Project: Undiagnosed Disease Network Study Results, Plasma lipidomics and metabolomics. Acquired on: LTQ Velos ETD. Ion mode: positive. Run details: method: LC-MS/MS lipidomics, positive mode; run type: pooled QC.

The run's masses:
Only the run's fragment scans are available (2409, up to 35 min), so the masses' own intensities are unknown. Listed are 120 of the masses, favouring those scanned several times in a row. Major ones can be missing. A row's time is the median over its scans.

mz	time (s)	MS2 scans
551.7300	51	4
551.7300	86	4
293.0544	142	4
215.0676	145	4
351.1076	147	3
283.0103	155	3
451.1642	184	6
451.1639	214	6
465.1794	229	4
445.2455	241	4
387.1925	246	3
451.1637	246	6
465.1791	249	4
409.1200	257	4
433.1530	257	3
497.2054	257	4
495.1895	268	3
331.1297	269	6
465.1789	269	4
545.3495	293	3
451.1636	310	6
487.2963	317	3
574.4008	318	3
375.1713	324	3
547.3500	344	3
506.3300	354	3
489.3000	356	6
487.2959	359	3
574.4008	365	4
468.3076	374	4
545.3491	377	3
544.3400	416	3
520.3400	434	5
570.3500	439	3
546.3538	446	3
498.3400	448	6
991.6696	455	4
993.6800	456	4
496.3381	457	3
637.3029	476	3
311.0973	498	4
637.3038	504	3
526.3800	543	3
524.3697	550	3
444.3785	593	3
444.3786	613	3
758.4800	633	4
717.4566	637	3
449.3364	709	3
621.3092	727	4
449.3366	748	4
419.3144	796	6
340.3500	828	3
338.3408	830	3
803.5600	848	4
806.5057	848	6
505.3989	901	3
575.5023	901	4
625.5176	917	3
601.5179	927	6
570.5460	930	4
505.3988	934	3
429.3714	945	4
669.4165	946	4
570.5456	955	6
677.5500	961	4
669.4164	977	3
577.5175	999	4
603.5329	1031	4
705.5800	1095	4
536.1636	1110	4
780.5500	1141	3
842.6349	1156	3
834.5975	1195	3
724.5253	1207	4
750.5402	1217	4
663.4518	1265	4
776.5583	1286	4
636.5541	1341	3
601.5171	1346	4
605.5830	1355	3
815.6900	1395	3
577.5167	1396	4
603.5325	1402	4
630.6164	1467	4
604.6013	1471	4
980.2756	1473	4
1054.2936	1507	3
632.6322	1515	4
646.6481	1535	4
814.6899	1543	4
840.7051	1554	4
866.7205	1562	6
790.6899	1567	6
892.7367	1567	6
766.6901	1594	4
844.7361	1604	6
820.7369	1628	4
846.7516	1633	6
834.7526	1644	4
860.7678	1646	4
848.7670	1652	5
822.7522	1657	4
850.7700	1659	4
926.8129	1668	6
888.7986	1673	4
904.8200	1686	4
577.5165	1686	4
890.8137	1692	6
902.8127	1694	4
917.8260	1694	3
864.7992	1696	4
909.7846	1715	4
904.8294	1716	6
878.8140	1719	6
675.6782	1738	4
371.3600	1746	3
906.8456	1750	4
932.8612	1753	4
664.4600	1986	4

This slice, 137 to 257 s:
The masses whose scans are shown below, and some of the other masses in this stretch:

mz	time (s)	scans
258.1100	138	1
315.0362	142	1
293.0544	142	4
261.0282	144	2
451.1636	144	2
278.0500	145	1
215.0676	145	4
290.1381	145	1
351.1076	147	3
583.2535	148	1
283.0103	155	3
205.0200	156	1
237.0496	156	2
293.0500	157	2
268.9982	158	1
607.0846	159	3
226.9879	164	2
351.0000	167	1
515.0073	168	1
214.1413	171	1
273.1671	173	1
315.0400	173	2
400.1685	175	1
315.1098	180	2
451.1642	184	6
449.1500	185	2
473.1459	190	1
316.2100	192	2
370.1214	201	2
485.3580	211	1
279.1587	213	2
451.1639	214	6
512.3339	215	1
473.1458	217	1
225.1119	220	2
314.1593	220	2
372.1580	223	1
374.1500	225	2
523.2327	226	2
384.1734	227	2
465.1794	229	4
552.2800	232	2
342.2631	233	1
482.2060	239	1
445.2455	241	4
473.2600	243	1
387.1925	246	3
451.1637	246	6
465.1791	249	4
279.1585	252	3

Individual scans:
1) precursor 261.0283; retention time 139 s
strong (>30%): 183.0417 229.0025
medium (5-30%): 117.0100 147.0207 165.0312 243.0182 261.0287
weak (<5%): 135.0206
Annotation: Likely metal adduct ion. (p = 0.72)

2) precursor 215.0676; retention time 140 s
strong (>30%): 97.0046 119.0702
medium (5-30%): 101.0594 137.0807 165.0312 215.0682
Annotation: Tentative composition C6H16O6P+. (p = 0.68). Class: Organic phosphonic acids and derivatives.
Peaks:
  97.0046 = CH6O3P+
  101.0594 = C5H9O2+
  119.0702 = C5H11O3+ loss of CH5O3P
  165.0312 = C5H10O4P+
  215.0682 = C6H16O6P+ (precursor)

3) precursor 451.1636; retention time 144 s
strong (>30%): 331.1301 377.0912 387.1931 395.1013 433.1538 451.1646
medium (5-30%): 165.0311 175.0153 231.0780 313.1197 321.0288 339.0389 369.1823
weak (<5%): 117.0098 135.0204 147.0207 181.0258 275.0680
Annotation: Precursor loses H2O to 433.1538, C4H8 to 395.1013. Tentative formulas, best first: C19H33O8P2+ 0.52. Top candidate: [M+H]+ of C19H32O8P2. Under C19H33O8P2+: assigned ions: 433.1538 C19H31O7P2+, 395.1013 C15H25O8P2+, 377.0912 C15H23O7P2+, 369.1823 C19H30O5P+, 339.0389 C11H17O8P2+, 321.0288 C11H15O7P2+, 313.1197 C15H22O5P+, 231.0780 C10H16O4P+, 175.0153 C6H8O4P+, 165.0311 C5H10O4P+. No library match.

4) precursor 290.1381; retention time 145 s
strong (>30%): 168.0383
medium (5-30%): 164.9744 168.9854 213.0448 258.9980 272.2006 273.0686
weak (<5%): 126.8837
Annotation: Tentative composition C16H20NO4+. Some main peaks are unassigned, so the spectrum may be mixed.

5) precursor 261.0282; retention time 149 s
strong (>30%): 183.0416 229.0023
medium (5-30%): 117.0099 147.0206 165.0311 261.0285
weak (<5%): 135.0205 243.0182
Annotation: Likely metal adduct ion. (p = 0.72)

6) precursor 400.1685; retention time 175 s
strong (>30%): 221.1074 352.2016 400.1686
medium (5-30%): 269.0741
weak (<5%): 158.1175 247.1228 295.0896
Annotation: [M+H]+ of Quetiapine Sulfoxide (C21H25N3O3S); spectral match. O=S1c2ccccc2N=C(N2CCN(CCOCCO)CC2)c2ccccc21. (Organoheterocyclic compounds / Benzothiazepines).
Peaks:
  158.1175 = C8H16NO2+
  221.1074 = C15H13N2+
  247.1228 = C17H15N2+
  269.0741 = C15H13N2OS+
  295.0896 = C17H15N2OS+
  352.2016 = C21H26N3O2+ loss of OS
  400.1686 = C21H26N3O3S+ (precursor)

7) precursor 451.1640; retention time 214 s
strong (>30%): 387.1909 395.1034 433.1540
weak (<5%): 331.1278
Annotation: Precursor loses H2O to 433.1540, C4H8 to 395.1034. No confident formula. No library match.

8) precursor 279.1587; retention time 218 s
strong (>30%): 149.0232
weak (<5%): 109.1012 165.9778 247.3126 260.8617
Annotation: Likely formula C16H22O4 ([M+H]+, ion C16H23O4+). (p = 0.95). Class: Benzene and substituted derivatives.
Peaks:
  149.0232 = C8H5O3+

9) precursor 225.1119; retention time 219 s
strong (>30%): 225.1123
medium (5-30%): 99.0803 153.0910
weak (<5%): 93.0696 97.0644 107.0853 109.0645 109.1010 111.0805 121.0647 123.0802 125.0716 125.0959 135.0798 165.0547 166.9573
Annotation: Likely formula C12H16O4 ([M+H]+, ion C12H17O4+). A better scan would help confirm this. (p = 0.85).
Peaks:
  93.0696 = C7H9+
  97.0644 = C6H9O+
  99.0803 = C6H11O+
  107.0853 = C8H11+
  109.0645 = C7H9O+
  109.1010 = C8H13+
  111.0805 = C7H11O+
  121.0647 = C8H9O+
  123.0802 = C8H11O+
  125.0959 = C8H13O+
  135.0798 = C9H11O+ loss of C3H6O3
  153.0910 = C9H13O2+ loss of C3H4O2
  165.0547 = C9H9O3+ loss of C3H8O
  225.1123 = C12H17O4+ (precursor)

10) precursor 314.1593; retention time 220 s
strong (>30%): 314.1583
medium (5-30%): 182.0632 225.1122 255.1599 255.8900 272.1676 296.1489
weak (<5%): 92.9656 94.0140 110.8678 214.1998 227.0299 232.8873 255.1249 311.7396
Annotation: Tentative composition C15H24NO6+. A better scan would help confirm this.

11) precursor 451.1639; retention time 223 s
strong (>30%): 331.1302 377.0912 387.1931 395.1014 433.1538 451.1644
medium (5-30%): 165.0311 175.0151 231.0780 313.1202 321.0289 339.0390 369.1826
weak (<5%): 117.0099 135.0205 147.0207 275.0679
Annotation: Precursor loses H2O to 433.1538, C4H8 to 395.1014. Tentative formulas, best first: C19H33O8P2+ 0.36. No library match.

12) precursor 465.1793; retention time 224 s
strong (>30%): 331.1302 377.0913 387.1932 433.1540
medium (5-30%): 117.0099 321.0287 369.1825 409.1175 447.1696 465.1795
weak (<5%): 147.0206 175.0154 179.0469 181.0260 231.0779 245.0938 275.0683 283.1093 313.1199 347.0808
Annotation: Precursor loses CH4O to 433.1540, C4H8 to 409.1175. Tentative formulas, best first: C20H35O8P2+ 0.51. Top candidate: [M+H]+ of C20H34O8P2. Under C20H35O8P2+: assigned ions: 447.1696 C20H33O7P2+, 433.1540 C19H31O7P2+, 409.1175 C16H27O8P2+, 377.0913 C15H23O7P2+, 369.1825 C19H30O5P+, 321.0287 C11H15O7P2+, 313.1199 C15H22O5P+, 181.0260 C5H10O5P+. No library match.

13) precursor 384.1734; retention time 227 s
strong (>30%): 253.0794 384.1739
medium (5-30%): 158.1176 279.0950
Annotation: Quetiapine, OCCOCCN1CCN(C2=Nc3ccccc3Sc3ccccc32)CC1; C21H25N3O2S, [M+H]+. No standard was run. (p = 0.93). Class: Benzothiazepines.
Peaks:
  158.1176 = C8H16NO2+
  253.0794 = C15H13N2S+
  279.0950 = C17H15N2S+
  384.1739 = C21H26N3O2S+ (precursor)
Possible structures for C21H25N3O2S [M+H]+ (probability):
  0.93 Quetiapine, OCCOCCN1CCN(C2=Nc3ccccc3Sc3ccccc32)CC1
  0.07 other

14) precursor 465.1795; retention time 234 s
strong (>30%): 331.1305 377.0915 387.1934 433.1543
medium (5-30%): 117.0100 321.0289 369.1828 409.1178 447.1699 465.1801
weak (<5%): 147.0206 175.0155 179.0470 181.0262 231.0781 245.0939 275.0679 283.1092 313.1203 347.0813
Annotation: Precursor loses CH4O to 433.1543, C4H8 to 409.1178. Tentative formulas, best first: C20H35O8P2+ 0.37. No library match.

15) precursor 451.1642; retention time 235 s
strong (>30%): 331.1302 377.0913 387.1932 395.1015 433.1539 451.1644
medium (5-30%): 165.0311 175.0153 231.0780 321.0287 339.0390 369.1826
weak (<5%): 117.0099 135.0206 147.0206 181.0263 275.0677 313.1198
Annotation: Precursor loses H2O to 433.1539, C4H8 to 395.1015. Tentative formulas, best first: C19H33O8P2+ 0.22. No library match.

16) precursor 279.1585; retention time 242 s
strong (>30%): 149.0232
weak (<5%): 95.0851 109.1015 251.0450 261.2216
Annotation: Tentatively Dibutyl phthalate, CCCCOC(=O)c1ccccc1C(=O)OCCCC or a related isomer (C16H22O4, [M+H]+). (p = 0.52). Class: Benzene and substituted derivatives.
Peaks:
  149.0232 = C8H5O3+

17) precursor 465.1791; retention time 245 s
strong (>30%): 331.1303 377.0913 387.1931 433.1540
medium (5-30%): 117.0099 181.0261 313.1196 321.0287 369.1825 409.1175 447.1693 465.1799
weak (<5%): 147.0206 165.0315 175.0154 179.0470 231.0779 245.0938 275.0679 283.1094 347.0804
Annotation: Precursor loses CH4O to 433.1540, C4H8 to 409.1175. Tentative formulas, best first: C20H35O8P2+ 0.58. Top candidate: [M+H]+ of C20H34O8P2. Under C20H35O8P2+: assigned ions: 447.1693 C20H33O7P2+, 433.1540 C19H31O7P2+, 409.1175 C16H27O8P2+, 377.0913 C15H23O7P2+, 369.1825 C19H30O5P+, 321.0287 C11H15O7P2+, 313.1196 C15H22O5P+, 181.0261 C5H10O5P+. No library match.

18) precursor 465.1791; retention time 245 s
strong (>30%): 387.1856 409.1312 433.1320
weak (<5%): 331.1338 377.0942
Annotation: Tentative formulas, best first: C29H25N2O4+ 0.62. Top candidate: [M+H]+ of C29H24N2O4. Under C29H25N2O4+: assigned ions: 387.1856 C28H23N2+, 331.1338 C22H19O3+. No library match.

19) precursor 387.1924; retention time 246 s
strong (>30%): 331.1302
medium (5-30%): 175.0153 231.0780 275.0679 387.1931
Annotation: Precursor loses C4H8 to 331.1302. Tentative formulas, best first: C19H32O6P+ 0.25. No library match.

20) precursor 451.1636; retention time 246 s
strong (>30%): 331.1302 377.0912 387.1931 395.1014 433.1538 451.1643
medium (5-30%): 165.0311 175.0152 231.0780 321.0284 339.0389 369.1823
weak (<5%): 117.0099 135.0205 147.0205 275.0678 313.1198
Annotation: Precursor loses H2O to 433.1538, C4H8 to 395.1014. Tentative formulas, best first: C19H33O8P2+ 0.57; C24H29NaO5P+ 0.08. Top candidate: [M+H]+ of C19H32O8P2. Under C19H33O8P2+: fragment formulas: 433.1538 C19H31O7P2+, 395.1014 C15H25O8P2+, 377.0912 C15H23O7P2+, 369.1823 C19H30O5P+, 339.0389 C11H17O8P2+, 321.0284 C11H15O7P2+, 313.1198 C15H22O5P+, 231.0780 C10H16O4P+, 175.0152 C6H8O4P+, 165.0311 C5H10O4P+. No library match.

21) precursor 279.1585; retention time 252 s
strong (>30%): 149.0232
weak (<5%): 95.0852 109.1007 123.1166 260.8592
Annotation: Tentatively Dibutyl phthalate, CCCCOC(=O)c1ccccc1C(=O)OCCCC or a related isomer (C16H22O4, [M+H]+). (p = 0.52). Class: Benzene and substituted derivatives.
Peaks:
  149.0232 = C8H5O3+

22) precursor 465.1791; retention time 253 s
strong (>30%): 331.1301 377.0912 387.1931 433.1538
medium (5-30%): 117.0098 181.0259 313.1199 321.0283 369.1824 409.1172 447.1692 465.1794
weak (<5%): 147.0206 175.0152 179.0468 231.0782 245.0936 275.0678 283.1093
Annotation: Precursor loses CH4O to 433.1538, C4H8 to 409.1172. Tentative formulas, best first: C20H35O8P2+ 0.61. Top candidate: [M+H]+ of C20H34O8P2. Under C20H35O8P2+: assigned product ions: 447.1692 C20H33O7P2+, 433.1538 C19H31O7P2+, 409.1172 C16H27O8P2+, 377.0912 C15H23O7P2+, 369.1824 C19H30O5P+, 321.0283 C11H15O7P2+, 313.1199 C15H22O5P+, 181.0259 C5H10O5P+. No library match.

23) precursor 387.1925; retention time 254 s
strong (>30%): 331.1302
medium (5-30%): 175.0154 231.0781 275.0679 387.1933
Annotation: Precursor loses C4H8 to 331.1302. Tentative formulas, best first: C19H32O6P+ 0.20. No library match.

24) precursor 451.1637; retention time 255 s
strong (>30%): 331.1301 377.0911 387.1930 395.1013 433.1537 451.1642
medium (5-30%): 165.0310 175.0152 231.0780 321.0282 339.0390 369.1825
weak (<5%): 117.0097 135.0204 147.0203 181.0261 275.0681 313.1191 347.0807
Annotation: Precursor loses H2O to 433.1537, C4H8 to 395.1013. Tentative formulas, best first: C19H33O8P2+ 0.49. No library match.

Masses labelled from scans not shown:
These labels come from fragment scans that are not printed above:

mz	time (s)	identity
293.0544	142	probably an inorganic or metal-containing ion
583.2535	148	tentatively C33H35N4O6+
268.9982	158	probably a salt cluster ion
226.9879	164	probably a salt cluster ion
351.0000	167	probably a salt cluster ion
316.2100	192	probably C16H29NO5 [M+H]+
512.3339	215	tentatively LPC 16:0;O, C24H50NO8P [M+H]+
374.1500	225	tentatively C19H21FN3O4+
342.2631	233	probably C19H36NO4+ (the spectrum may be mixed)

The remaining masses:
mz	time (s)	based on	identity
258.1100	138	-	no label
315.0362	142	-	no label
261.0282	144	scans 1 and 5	probably a metal adduct ion
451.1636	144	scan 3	no label
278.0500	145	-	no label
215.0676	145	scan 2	tentatively C6H16O6P+
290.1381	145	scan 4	tentatively C16H20NO4+ (the spectrum may be mixed)
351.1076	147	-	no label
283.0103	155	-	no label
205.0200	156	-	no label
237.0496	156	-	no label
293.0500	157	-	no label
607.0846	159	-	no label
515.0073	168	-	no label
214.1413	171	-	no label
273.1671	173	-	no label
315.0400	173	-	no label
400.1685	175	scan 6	putatively Quetiapine Sulfoxide, C21H25N3O3S [M+H]+
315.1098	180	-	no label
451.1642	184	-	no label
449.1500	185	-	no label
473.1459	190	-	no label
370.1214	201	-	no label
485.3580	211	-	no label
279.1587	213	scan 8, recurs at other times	probably C16H22O4 [M+H]+ (perhaps background, or a peak's tail)
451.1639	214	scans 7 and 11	no label
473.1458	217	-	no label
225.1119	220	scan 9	probably C12H16O4 [M+H]+
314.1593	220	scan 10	tentatively C15H24NO6+
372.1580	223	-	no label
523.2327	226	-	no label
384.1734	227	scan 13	Quetiapine, C21H25N3O2S [M+H]+
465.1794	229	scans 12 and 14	no label
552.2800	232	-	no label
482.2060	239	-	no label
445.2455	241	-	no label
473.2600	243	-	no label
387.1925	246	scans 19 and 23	no label
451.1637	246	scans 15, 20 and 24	no label
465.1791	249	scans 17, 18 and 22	no label
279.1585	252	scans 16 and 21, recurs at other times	tentatively Dibutyl phthalate or an isomer, C16H22O4 [M+H]+, usually a lab contaminant (perhaps background, or a peak's tail)